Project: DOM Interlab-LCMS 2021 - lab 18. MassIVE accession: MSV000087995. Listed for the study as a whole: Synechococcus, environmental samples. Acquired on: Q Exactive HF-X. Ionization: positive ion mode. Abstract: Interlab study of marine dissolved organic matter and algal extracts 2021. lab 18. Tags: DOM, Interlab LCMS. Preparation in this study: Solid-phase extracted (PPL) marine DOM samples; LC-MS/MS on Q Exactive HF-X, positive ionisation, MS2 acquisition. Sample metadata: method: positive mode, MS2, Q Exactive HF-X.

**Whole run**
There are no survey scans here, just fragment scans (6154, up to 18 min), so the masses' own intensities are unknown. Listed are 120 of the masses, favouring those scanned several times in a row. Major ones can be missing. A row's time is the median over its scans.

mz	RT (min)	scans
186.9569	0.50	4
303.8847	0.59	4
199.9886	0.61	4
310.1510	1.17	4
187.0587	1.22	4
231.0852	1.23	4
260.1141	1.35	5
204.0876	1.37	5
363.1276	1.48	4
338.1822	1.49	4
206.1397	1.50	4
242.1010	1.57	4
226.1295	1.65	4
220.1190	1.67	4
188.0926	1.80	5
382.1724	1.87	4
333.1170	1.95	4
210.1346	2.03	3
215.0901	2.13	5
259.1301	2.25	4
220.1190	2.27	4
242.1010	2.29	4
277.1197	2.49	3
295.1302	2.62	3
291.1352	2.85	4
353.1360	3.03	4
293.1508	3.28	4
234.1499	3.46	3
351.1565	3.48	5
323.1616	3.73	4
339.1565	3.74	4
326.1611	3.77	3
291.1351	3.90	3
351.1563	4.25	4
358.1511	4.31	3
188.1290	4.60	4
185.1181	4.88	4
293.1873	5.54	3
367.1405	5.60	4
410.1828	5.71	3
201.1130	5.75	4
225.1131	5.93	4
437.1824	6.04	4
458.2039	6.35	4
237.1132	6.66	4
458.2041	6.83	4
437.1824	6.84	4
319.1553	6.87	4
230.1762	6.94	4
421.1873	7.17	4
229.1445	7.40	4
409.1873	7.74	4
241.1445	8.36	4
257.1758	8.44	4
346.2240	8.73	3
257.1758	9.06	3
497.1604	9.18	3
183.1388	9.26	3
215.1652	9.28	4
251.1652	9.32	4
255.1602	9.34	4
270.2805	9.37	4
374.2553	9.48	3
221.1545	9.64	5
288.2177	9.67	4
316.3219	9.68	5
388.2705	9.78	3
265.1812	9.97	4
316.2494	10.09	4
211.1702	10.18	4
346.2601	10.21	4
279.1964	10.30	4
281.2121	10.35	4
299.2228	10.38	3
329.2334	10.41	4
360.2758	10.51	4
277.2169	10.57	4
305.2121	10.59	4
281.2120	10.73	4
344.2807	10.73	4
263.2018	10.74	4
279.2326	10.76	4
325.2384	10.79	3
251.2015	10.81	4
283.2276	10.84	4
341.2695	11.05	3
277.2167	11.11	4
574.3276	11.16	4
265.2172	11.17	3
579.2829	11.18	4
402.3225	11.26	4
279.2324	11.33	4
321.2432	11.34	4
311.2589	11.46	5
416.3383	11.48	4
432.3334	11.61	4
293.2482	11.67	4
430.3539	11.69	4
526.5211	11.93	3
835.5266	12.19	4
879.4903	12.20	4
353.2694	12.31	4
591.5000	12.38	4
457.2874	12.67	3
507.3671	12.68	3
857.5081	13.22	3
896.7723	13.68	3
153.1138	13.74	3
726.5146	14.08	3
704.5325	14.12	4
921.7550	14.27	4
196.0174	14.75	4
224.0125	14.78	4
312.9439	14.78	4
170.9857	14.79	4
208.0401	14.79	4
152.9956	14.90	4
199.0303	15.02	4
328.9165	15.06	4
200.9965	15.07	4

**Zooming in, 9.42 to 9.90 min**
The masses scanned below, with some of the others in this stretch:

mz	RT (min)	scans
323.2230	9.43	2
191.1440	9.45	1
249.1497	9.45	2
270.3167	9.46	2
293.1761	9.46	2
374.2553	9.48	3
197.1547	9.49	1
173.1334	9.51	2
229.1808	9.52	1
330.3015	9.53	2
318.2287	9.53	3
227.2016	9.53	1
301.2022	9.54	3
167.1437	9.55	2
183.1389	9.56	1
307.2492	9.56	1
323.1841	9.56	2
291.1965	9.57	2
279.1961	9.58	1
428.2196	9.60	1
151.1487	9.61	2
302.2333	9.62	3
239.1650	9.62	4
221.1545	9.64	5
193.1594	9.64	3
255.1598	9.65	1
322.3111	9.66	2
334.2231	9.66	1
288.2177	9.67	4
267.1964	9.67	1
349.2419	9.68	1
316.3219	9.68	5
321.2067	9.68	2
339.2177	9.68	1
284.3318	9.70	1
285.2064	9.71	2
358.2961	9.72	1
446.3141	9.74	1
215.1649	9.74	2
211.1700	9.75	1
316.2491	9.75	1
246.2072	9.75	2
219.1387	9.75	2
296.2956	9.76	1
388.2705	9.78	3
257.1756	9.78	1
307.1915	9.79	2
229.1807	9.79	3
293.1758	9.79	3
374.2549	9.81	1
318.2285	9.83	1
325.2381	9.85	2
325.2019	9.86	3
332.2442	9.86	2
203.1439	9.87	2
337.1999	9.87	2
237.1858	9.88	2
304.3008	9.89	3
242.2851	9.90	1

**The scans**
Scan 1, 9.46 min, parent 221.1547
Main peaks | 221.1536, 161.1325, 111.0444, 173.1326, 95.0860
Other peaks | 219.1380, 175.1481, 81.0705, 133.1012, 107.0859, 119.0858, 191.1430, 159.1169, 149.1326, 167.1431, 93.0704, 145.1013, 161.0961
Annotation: Ion formula C14H21O2+; adduct and structure open. (p = 1.00).
Peak assignments:
- 221.1536 precursor
- 191.1430 C13H19O+ (loss of CH2O)
- 175.1481 C13H19+ (loss of CH2O2)
- 173.1326 C13H17+ (loss of CH4O2)
- 167.1431 C11H19O+ (loss of C3H2O)
- 161.1325 C12H17+ (loss of C2H4O2)
- 161.0961 C11H13O+ (loss of C3H8O)
- 159.1169 C12H15+ (loss of C2H6O2)
- 149.1326 C11H17+ (loss of C3H4O2)
- 145.1013 C11H13+ (loss of C3H8O2)
- 133.1012 C10H13+ (loss of C4H8O2)
- 119.0858 C9H11+
- 111.0444 C6H7O2+
- 107.0859 C8H11+
- 95.0860 C7H11+
- 93.0704 C7H9+
- 81.0705 C6H9+

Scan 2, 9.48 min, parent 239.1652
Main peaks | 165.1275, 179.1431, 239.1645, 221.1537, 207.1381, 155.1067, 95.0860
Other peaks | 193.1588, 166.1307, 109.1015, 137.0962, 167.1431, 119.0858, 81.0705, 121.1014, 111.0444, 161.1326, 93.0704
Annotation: Ion formula C14H23O3+; adduct and structure open. (p = 1.00).
Peak assignments:
- 239.1645 precursor
- 221.1537 C14H21O2+ (loss of H2O)
- 207.1381 C13H19O2+ (loss of CH4O)
- 193.1588 C13H21O+ (loss of CH2O2)
- 179.1431 C12H19O+ (loss of C2H4O2)
- 167.1431 C11H19O+ (loss of C3H4O2)
- 165.1275 C11H17O+ (loss of C3H6O2)
- 161.1326 C12H17+ (loss of C2H6O3)
- 155.1067 C9H15O2+ (loss of C5H8O)
- 137.0962 C9H13O+
- 119.0858 C9H11+
- 111.0444 C6H7O2+
- 109.1015 C8H13+
- 95.0860 C7H11+
- 93.0704 C7H9+
- 81.0705 C6H9+

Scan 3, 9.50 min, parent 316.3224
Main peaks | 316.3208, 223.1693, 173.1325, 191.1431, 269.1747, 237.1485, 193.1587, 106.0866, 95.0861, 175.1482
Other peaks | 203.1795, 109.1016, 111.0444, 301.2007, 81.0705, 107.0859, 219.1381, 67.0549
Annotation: Tentative composition C19H42NO2+. A better scan would help confirm this.

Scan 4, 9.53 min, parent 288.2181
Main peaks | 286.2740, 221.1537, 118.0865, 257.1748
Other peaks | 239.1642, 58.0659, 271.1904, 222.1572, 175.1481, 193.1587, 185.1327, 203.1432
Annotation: Likely formula C15H26O4 ([M+NH4]+, ion C15H30NO4+). (p = 0.98).
Peak assignments:
- 271.1904 C15H27O4+ (loss of NH3)
- 257.1748 C14H25O4+ (loss of CH5N)
- 239.1642 C14H23O3+
- 221.1537 C14H21O2+
- 203.1432 C14H19O+
- 193.1587 C13H21O+
- 185.1327 C14H17+
- 175.1481 C13H19+

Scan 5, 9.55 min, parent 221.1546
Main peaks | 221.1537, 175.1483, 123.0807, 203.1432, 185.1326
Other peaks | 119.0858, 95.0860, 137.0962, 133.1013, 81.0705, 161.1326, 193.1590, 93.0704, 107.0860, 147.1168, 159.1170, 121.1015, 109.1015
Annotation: Ion formula C14H21O2+; adduct and structure open. (p = 1.00).
Peak assignments:
- 221.1537 precursor
- 203.1432 C14H19O+ (loss of H2O)
- 193.1590 C13H21O+ (loss of CO)
- 185.1326 C14H17+ (loss of 2 H2O)
- 175.1483 C13H19+ (loss of CH2O2)
- 161.1326 C12H17+ (loss of C2H4O2)
- 159.1170 C12H15+ (loss of C2H6O2)
- 147.1168 C11H15+ (loss of C3H6O2)
- 137.0962 C9H13O+ (loss of C5H8O)
- 133.1013 C10H13+ (loss of C4H8O2)
- 123.0807 C8H11O+ (loss of C6H10O)
- 119.0858 C9H11+
- 109.1015 C8H13+
- 107.0860 C8H11+
- 95.0860 C7H11+
- 93.0704 C7H9+
- 81.0705 C6H9+

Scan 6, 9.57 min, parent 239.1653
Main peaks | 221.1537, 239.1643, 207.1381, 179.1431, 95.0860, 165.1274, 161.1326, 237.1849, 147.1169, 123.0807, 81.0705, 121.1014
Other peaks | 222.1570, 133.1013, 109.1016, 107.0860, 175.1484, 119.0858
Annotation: Ion formula C14H23O3+; adduct and structure open. (p = 1.00).
Peak assignments:
- 239.1643 precursor
- 221.1537 C14H21O2+ (loss of H2O)
- 207.1381 C13H19O2+ (loss of CH4O)
- 179.1431 C12H19O+ (loss of C2H4O2)
- 175.1484 C13H19+ (loss of CH2O2 + H2O)
- 165.1274 C11H17O+ (loss of C3H6O2)
- 161.1326 C12H17+ (loss of C2H6O3)
- 147.1169 C11H15+ (loss of C3H8O3)
- 133.1013 C10H13+
- 123.0807 C8H11O+
- 119.0858 C9H11+
- 109.1016 C8H13+
- 107.0860 C8H11+
- 95.0860 C7H11+
- 81.0705 C6H9+

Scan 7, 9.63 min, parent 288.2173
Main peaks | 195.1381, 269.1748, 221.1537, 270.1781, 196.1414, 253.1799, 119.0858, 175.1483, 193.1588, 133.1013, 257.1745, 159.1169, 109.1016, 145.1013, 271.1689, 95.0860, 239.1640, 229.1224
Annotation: Likely formula C15H26O4 ([M+NH4]+, ion C15H30NO4+). (p = 0.92).
Peak assignments:
- 257.1745 C14H25O4+ (loss of CH5N)
- 253.1799 C15H25O3+ (loss of H2O + NH3)
- 239.1640 C14H23O3+
- 221.1537 C14H21O2+
- 195.1381 C12H19O2+
- 193.1588 C13H21O+
- 175.1483 C13H19+
- 159.1169 C12H15+
- 145.1013 C11H13+
- 133.1013 C10H13+
- 119.0858 C9H11+
- 109.1016 C8H13+
- 95.0860 C7H11+

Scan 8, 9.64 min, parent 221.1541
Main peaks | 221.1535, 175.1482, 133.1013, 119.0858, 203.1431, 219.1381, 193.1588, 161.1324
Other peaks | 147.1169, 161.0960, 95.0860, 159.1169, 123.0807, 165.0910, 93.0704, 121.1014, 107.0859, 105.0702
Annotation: Ion formula C14H21O2+; adduct and structure open. (p = 1.00).
Peak assignments:
- 221.1535 precursor
- 203.1431 C14H19O+ (loss of H2O)
- 193.1588 C13H21O+ (loss of CO)
- 175.1482 C13H19+ (loss of CH2O2)
- 165.0910 C10H13O2+ (loss of C4H8)
- 161.1324 C12H17+ (loss of C2H4O2)
- 161.0960 C11H13O+ (loss of C3H8O)
- 159.1169 C12H15+ (loss of C2H6O2)
- 147.1169 C11H15+ (loss of C3H6O2)
- 133.1013 C10H13+ (loss of C4H8O2)
- 123.0807 C8H11O+ (loss of C6H10O)
- 119.0858 C9H11+
- 107.0859 C8H11+
- 105.0702 C8H9+
- 95.0860 C7H11+
- 93.0704 C7H9+

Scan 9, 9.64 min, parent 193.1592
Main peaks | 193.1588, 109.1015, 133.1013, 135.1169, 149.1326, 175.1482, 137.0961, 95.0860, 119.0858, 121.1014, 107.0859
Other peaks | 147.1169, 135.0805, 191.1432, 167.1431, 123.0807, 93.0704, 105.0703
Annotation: Ion formula C13H21O+; adduct and structure open. (p = 1.00).
Peak assignments:
- 193.1588 precursor
- 175.1482 C13H19+ (loss of H2O)
- 167.1431 C11H19O+ (loss of C2H2)
- 149.1326 C11H17+ (loss of C2H4O)
- 147.1169 C11H15+ (loss of C2H6O)
- 137.0961 C9H13O+ (loss of C4H8)
- 135.1169 C10H15+ (loss of C3H6O)
- 135.0805 C9H11O+ (loss of C4H10)
- 133.1013 C10H13+ (loss of C3H8O)
- 123.0807 C8H11O+ (loss of C5H10)
- 119.0858 C9H11+ (loss of C4H10O)
- 109.1015 C8H13+ (loss of C5H8O)
- 107.0859 C8H11+ (loss of C5H10O)
- 105.0703 C8H9+ (loss of C5H12O)
- 95.0860 C7H11+ (loss of C6H10O)
- 93.0704 C7H9+

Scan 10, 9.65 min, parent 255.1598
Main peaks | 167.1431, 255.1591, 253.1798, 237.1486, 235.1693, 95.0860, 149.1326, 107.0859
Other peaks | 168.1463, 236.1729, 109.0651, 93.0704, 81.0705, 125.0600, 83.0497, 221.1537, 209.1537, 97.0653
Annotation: Likely formula C14H22O4 ([M+H]+, ion C14H23O4+). (p = 0.94).
Peak assignments:
- 255.1591 precursor
- 237.1486 C14H21O3+ (loss of H2O)
- 209.1537 C13H21O2+ (loss of CH2O2)
- 167.1431 C11H19O+ (loss of C3H4O3)
- 149.1326 C11H17+
- 125.0600 C7H9O2+
- 109.0651 C7H9O+
- 107.0859 C8H11+
- 97.0653 C6H9O+
- 95.0860 C7H11+
- 93.0704 C7H9+
- 83.0497 C5H7O+
- 81.0705 C6H9+

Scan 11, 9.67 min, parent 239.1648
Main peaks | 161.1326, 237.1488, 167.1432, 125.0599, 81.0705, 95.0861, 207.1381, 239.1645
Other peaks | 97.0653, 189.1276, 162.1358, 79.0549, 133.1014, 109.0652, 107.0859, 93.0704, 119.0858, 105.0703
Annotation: Ion formula C14H23O3+; adduct and structure open. (p = 1.00).
Peak assignments:
- 239.1645 precursor
- 207.1381 C13H19O2+ (loss of CH4O)
- 189.1276 C13H17O+
- 167.1432 C11H19O+ (loss of C3H4O2)
- 161.1326 C12H17+ (loss of C2H6O3)
- 133.1014 C10H13+
- 125.0599 C7H9O2+
- 119.0858 C9H11+
- 109.0652 C7H9O+
- 107.0859 C8H11+
- 105.0703 C8H9+
- 97.0653 C6H9O+
- 95.0861 C7H11+
- 93.0704 C7H9+
- 81.0705 C6H9+
- 79.0549 C6H7+

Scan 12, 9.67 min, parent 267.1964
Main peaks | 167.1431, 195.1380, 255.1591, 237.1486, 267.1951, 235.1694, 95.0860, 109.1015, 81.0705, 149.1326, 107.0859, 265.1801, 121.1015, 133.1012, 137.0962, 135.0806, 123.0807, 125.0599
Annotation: Ion formula C16H27O3+; adduct and structure open. (p = 1.00).
Peak assignments:
- 267.1951 precursor
- 237.1486 C14H21O3+ (loss of C2H6)
- 235.1694 C15H23O2+ (loss of CH4O)
- 195.1380 C12H19O2+ (loss of C4H8O)
- 167.1431 C11H19O+
- 149.1326 C11H17+
- 137.0962 C9H13O+
- 135.0806 C9H11O+
- 133.1012 C10H13+
- 125.0599 C7H9O2+
- 123.0807 C8H11O+
- 109.1015 C8H13+
- 107.0859 C8H11+
- 95.0860 C7H11+
- 81.0705 C6H9+

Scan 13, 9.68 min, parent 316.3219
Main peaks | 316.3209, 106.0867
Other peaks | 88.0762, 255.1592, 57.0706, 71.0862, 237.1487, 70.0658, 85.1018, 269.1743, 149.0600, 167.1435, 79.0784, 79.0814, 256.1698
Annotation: Tentative composition C19H42NO2+. (p = 0.71).
Peak assignments:
- 316.3209 precursor
- 167.1435 C11H19O+
- 106.0867 C4H12NO2+
- 88.0762 C4H10NO+
- 85.1018 C6H13+
- 71.0862 C5H11+
- 70.0658 C4H8N+
- 57.0706 C4H9+

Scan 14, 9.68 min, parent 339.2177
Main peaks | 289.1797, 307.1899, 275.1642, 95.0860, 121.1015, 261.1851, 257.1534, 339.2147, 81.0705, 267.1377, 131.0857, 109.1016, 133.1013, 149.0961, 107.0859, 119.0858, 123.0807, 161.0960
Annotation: Ion formula C19H31O5+; adduct and structure open. (p = 1.00).
Peak assignments:
- 339.2147 precursor
- 307.1899 C18H27O4+ (loss of CH4O)
- 289.1797 C18H25O3+
- 275.1642 C17H23O3+
- 261.1851 C17H25O2+ (loss of C2H6O3)
- 257.1534 C17H21O2+
- 161.0960 C11H13O+
- 149.0961 C10H13O+
- 133.1013 C10H13+
- 131.0857 C10H11+
- 123.0807 C8H11O+
- 119.0858 C9H11+
- 109.1016 C8H13+
- 107.0859 C8H11+
- 95.0860 C7H11+
- 81.0705 C6H9+

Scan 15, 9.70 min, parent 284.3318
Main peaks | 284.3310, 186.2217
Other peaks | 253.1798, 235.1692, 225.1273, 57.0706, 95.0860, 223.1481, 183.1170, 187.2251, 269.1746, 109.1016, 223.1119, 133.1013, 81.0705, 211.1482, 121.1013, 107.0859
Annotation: Ion formula C19H42N+; adduct and structure open. (p = 0.91). Likely class: Organonitrogen compounds.
Peak assignments:
- 284.3310 precursor
- 186.2217 C12H28N+ (loss of C7H14)
- 57.0706 C4H9+

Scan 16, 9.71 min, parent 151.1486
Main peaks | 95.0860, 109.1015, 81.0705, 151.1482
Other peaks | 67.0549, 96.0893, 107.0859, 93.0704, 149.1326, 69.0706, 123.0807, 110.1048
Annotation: Ion formula C11H19+; adduct and structure open. (p = 1.00).
Peak assignments:
- 151.1482 precursor
- 109.1015 C8H13+ (loss of C3H6)
- 107.0859 C8H11+ (loss of C3H8)
- 95.0860 C7H11+ (loss of C4H8)
- 93.0704 C7H9+ (loss of C4H10)
- 81.0705 C6H9+ (loss of C5H10)
- 69.0706 C5H9+ (loss of C6H10)
- 67.0549 C5H7+ (loss of C6H12)

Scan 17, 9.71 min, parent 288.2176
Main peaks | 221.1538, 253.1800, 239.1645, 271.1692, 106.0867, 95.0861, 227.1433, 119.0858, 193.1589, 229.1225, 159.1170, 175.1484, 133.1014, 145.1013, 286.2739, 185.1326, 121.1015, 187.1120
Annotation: Ion formula C15H30NO4+; adduct and structure open. (p = 0.97).
Peak assignments:
- 253.1800 C15H25O3+ (loss of H2O + NH3)
- 239.1645 C14H23O3+
- 221.1538 C14H21O2+
- 193.1589 C13H21O+
- 185.1326 C14H17+
- 175.1484 C13H19+
- 159.1170 C12H15+
- 145.1013 C11H13+
- 133.1014 C10H13+
- 119.0858 C9H11+
- 95.0861 C7H11+

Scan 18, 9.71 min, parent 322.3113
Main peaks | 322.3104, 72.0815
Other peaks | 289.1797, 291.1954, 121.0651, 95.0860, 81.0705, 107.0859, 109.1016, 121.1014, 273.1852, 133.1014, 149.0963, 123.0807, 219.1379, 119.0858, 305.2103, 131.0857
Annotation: Ion formula C21H40NO+; adduct and structure open. This ion alone may not settle the call. (p = 0.95).
Peak assignments:
- 322.3104 precursor
- 149.0963 C10H13O+
- 133.1014 C10H13+
- 131.0857 C10H11+
- 123.0807 C8H11O+
- 121.0651 C8H9O+
- 119.0858 C9H11+
- 109.1016 C8H13+
- 107.0859 C8H11+
- 95.0860 C7H11+
- 81.0705 C6H9+
- 72.0815 C4H10N+

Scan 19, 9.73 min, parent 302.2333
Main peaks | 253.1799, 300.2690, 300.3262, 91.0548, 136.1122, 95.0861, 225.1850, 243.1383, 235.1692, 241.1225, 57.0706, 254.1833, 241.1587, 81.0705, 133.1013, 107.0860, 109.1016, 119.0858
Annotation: Tentative composition C16H32NO4+. (p = 0.72).
Peak assignments:
- 253.1799 C15H25O3+
- 235.1692 C15H23O2+
- 225.1850 C14H25O2+ (loss of C2H7NO2)
- 133.1013 C10H13+
- 119.0858 C9H11+
- 109.1016 C8H13+
- 107.0860 C8H11+
- 95.0861 C7H11+
- 91.0548 C7H7+
- 81.0705 C6H9+
- 57.0706 C4H9+

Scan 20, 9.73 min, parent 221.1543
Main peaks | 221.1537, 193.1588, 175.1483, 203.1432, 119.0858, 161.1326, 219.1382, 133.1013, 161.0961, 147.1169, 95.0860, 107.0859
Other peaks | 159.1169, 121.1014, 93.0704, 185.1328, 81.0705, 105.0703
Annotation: Ion formula C14H21O2+; adduct and structure open. (p = 1.00).
Peak assignments:
- 221.1537 precursor
- 203.1432 C14H19O+ (loss of H2O)
- 193.1588 C13H21O+ (loss of CO)
- 185.1328 C14H17+ (loss of 2 H2O)
- 175.1483 C13H19+ (loss of CH2O2)
- 161.1326 C12H17+ (loss of C2H4O2)
- 161.0961 C11H13O+ (loss of C3H8O)
- 159.1169 C12H15+ (loss of C2H6O2)
- 147.1169 C11H15+ (loss of C3H6O2)
- 133.1013 C10H13+ (loss of C4H8O2)
- 119.0858 C9H11+
- 107.0859 C8H11+
- 105.0703 C8H9+
- 95.0860 C7H11+
- 93.0704 C7H9+
- 81.0705 C6H9+

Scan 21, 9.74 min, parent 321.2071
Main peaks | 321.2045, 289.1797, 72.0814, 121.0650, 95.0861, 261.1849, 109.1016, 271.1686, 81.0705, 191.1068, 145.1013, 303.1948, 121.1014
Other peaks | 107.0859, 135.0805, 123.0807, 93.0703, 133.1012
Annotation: Losses from the precursor: H2O to 303.1948, CH4O to 289.1797, C2H4O2 to 261.1849. Low-mass fragments fit 145.1013 C11H13+, 133.1012 C10H13+, 109.1016 C8H13+, 107.0859 C8H11+, 95.0861 C7H11+, 93.0703 C7H9+, 81.0705 C6H9+, 72.0814 C4H10N+.

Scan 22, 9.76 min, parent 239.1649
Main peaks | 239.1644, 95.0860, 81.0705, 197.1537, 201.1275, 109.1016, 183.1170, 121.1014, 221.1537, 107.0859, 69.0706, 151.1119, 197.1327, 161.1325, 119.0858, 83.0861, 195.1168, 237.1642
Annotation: Ion formula C14H23O3+; adduct and structure open. (p = 0.99).
Peak assignments:
- 239.1644 precursor
- 221.1537 C14H21O2+ (loss of H2O)
- 197.1537 C12H21O2+ (loss of C2H2O)
- 161.1325 C12H17+ (loss of C2H6O3)
- 151.1119 C10H15O+ (loss of C4H8O2)
- 119.0858 C9H11+
- 109.1016 C8H13+
- 107.0859 C8H11+
- 95.0860 C7H11+
- 83.0861 C6H11+
- 81.0705 C6H9+
- 69.0706 C5H9+

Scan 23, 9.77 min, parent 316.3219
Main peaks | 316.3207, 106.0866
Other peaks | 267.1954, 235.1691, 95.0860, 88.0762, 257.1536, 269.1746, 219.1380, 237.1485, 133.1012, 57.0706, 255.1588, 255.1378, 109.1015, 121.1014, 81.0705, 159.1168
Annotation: Tentative composition C19H42NO2+. A better scan would help confirm this.

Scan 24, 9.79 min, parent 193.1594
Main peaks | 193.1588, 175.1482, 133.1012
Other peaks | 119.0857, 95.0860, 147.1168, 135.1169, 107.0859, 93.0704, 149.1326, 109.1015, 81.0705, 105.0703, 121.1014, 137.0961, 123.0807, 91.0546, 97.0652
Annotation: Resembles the [M+H-2H2O]+ spectrum of 12-Hydroxy lauric acid (O=C(O)CCCCCCCCCCCO, m/z 181.1587); the precursor differs by +C. Ion formula C13H21O+. The scaffold is a hypothesis.
Peak assignments:
- 193.1588 precursor
- 175.1482 C13H19+ (loss of H2O)
- 149.1326 C11H17+ (loss of C2H4O)
- 147.1168 C11H15+ (loss of C2H6O)
- 137.0961 C9H13O+ (loss of C4H8)
- 135.1169 C10H15+ (loss of C3H6O)
- 133.1012 C10H13+ (loss of C3H8O)
- 123.0807 C8H11O+ (loss of C5H10)
- 119.0857 C9H11+ (loss of C4H10O)
- 109.1015 C8H13+ (loss of C5H8O)
- 107.0859 C8H11+ (loss of C5H10O)
- 105.0703 C8H9+ (loss of C5H12O)
- 97.0652 C6H9O+ (loss of C7H12)
- 95.0860 C7H11+ (loss of C6H10O)
- 93.0704 C7H9+
- 91.0546 C7H7+
- 81.0705 C6H9+

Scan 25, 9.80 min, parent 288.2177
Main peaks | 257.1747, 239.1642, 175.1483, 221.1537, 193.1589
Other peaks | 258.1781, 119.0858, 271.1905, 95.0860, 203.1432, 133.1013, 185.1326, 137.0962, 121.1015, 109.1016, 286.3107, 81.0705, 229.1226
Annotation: Ion formula C15H30NO4+; adduct and structure open. (p = 1.00).
Peak assignments:
- 271.1905 C15H27O4+ (loss of NH3)
- 257.1747 C14H25O4+ (loss of CH5N)
- 239.1642 C14H23O3+
- 221.1537 C14H21O2+
- 203.1432 C14H19O+
- 193.1589 C13H21O+
- 185.1326 C14H17+
- 175.1483 C13H19+
- 137.0962 C9H13O+
- 133.1013 C10H13+
- 119.0858 C9H11+
- 109.1016 C8H13+
- 95.0860 C7H11+
- 81.0705 C6H9+

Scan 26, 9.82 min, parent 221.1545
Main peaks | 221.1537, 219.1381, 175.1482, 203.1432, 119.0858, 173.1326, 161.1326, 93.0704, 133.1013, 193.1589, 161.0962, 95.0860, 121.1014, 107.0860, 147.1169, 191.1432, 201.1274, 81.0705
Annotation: Ion formula C14H21O2+; adduct and structure open. (p = 1.00).
Peak assignments:
- 221.1537 precursor
- 203.1432 C14H19O+ (loss of H2O)
- 193.1589 C13H21O+ (loss of CO)
- 191.1432 C13H19O+ (loss of CH2O)
- 175.1482 C13H19+ (loss of CH2O2)
- 173.1326 C13H17+ (loss of CH4O2)
- 161.1326 C12H17+ (loss of C2H4O2)
- 161.0962 C11H13O+ (loss of C3H8O)
- 147.1169 C11H15+ (loss of C3H6O2)
- 133.1013 C10H13+ (loss of C4H8O2)
- 119.0858 C9H11+
- 107.0860 C8H11+
- 95.0860 C7H11+
- 93.0704 C7H9+
- 81.0705 C6H9+

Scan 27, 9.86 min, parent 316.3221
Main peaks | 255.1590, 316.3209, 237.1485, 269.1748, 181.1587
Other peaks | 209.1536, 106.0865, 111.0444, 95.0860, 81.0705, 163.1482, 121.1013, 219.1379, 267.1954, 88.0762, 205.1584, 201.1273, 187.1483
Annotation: Tentative composition C19H42NO2+. A better scan would help confirm this. Much of the strong signal is not assigned to this ion.

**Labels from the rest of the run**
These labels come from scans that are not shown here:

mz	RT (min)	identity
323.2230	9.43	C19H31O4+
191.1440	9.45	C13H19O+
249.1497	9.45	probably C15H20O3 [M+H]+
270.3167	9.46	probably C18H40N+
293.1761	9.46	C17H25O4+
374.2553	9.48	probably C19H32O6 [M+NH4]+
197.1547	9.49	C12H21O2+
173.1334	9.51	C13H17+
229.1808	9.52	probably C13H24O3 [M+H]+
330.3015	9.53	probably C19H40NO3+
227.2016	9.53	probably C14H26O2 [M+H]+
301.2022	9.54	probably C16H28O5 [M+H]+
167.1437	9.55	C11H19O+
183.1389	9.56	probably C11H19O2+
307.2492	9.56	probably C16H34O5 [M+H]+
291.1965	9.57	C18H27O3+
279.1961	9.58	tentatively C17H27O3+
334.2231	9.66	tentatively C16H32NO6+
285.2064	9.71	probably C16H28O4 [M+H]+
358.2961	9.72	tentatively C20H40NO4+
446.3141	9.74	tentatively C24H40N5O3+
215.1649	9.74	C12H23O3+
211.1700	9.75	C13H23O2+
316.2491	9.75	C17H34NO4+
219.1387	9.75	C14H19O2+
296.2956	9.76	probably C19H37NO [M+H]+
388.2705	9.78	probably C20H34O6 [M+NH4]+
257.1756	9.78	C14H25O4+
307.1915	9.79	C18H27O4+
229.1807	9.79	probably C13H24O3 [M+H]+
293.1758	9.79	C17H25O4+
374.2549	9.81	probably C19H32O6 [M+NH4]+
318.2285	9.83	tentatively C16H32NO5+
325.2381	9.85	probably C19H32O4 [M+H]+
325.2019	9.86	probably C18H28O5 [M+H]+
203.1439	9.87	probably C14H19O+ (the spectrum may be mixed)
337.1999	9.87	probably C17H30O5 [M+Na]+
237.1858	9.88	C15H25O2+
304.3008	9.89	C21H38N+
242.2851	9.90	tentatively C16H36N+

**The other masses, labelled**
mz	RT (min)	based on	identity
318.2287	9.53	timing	probably [M+NH4]+ of the molecule that gives 301.2022 (C16H28O5)
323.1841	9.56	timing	probably [M+Na]+ of the molecule that gives 301.2022 (C16H28O5)
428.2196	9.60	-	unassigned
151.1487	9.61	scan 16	C11H19+
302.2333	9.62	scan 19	tentatively C16H32NO4+
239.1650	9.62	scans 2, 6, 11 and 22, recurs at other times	C14H23O3+ (perhaps background, or a peak's tail)
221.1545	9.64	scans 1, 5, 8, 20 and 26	C14H21O2+
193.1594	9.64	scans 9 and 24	C13H21O+
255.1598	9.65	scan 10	probably C14H22O4 [M+H]+
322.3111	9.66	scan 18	probably C21H40NO+
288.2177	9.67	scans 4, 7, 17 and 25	probably C15H26O4 [M+NH4]+
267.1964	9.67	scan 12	C16H27O3+
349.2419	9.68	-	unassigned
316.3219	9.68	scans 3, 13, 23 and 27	tentatively C19H42NO2+
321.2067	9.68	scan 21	unassigned
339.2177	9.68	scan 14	C19H31O5+
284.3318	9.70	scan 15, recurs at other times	C19H42N+ (perhaps background, or a peak's tail)
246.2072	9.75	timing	probably [M+NH4]+ of the molecule that gives 229.1807 (C13H24O3)
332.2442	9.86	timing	probably [M+NH4]+ of the molecule that gives 337.1999 (C17H30O5)

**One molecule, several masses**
- At 9.54 min, 3 masses probably come from one molecule, C16H28O5: 301.2022 [M+H]+, 323.1841 [M+Na]+ and 318.2287 [M+NH4]+.
- At 9.79 min, 2 masses probably come from one molecule, C13H24O3: 229.1807 [M+H]+ and 246.2072 [M+NH4]+.
- At 9.87 min, 2 masses probably come from one molecule, C17H30O5: 337.1999 [M+Na]+ and 332.2442 [M+NH4]+.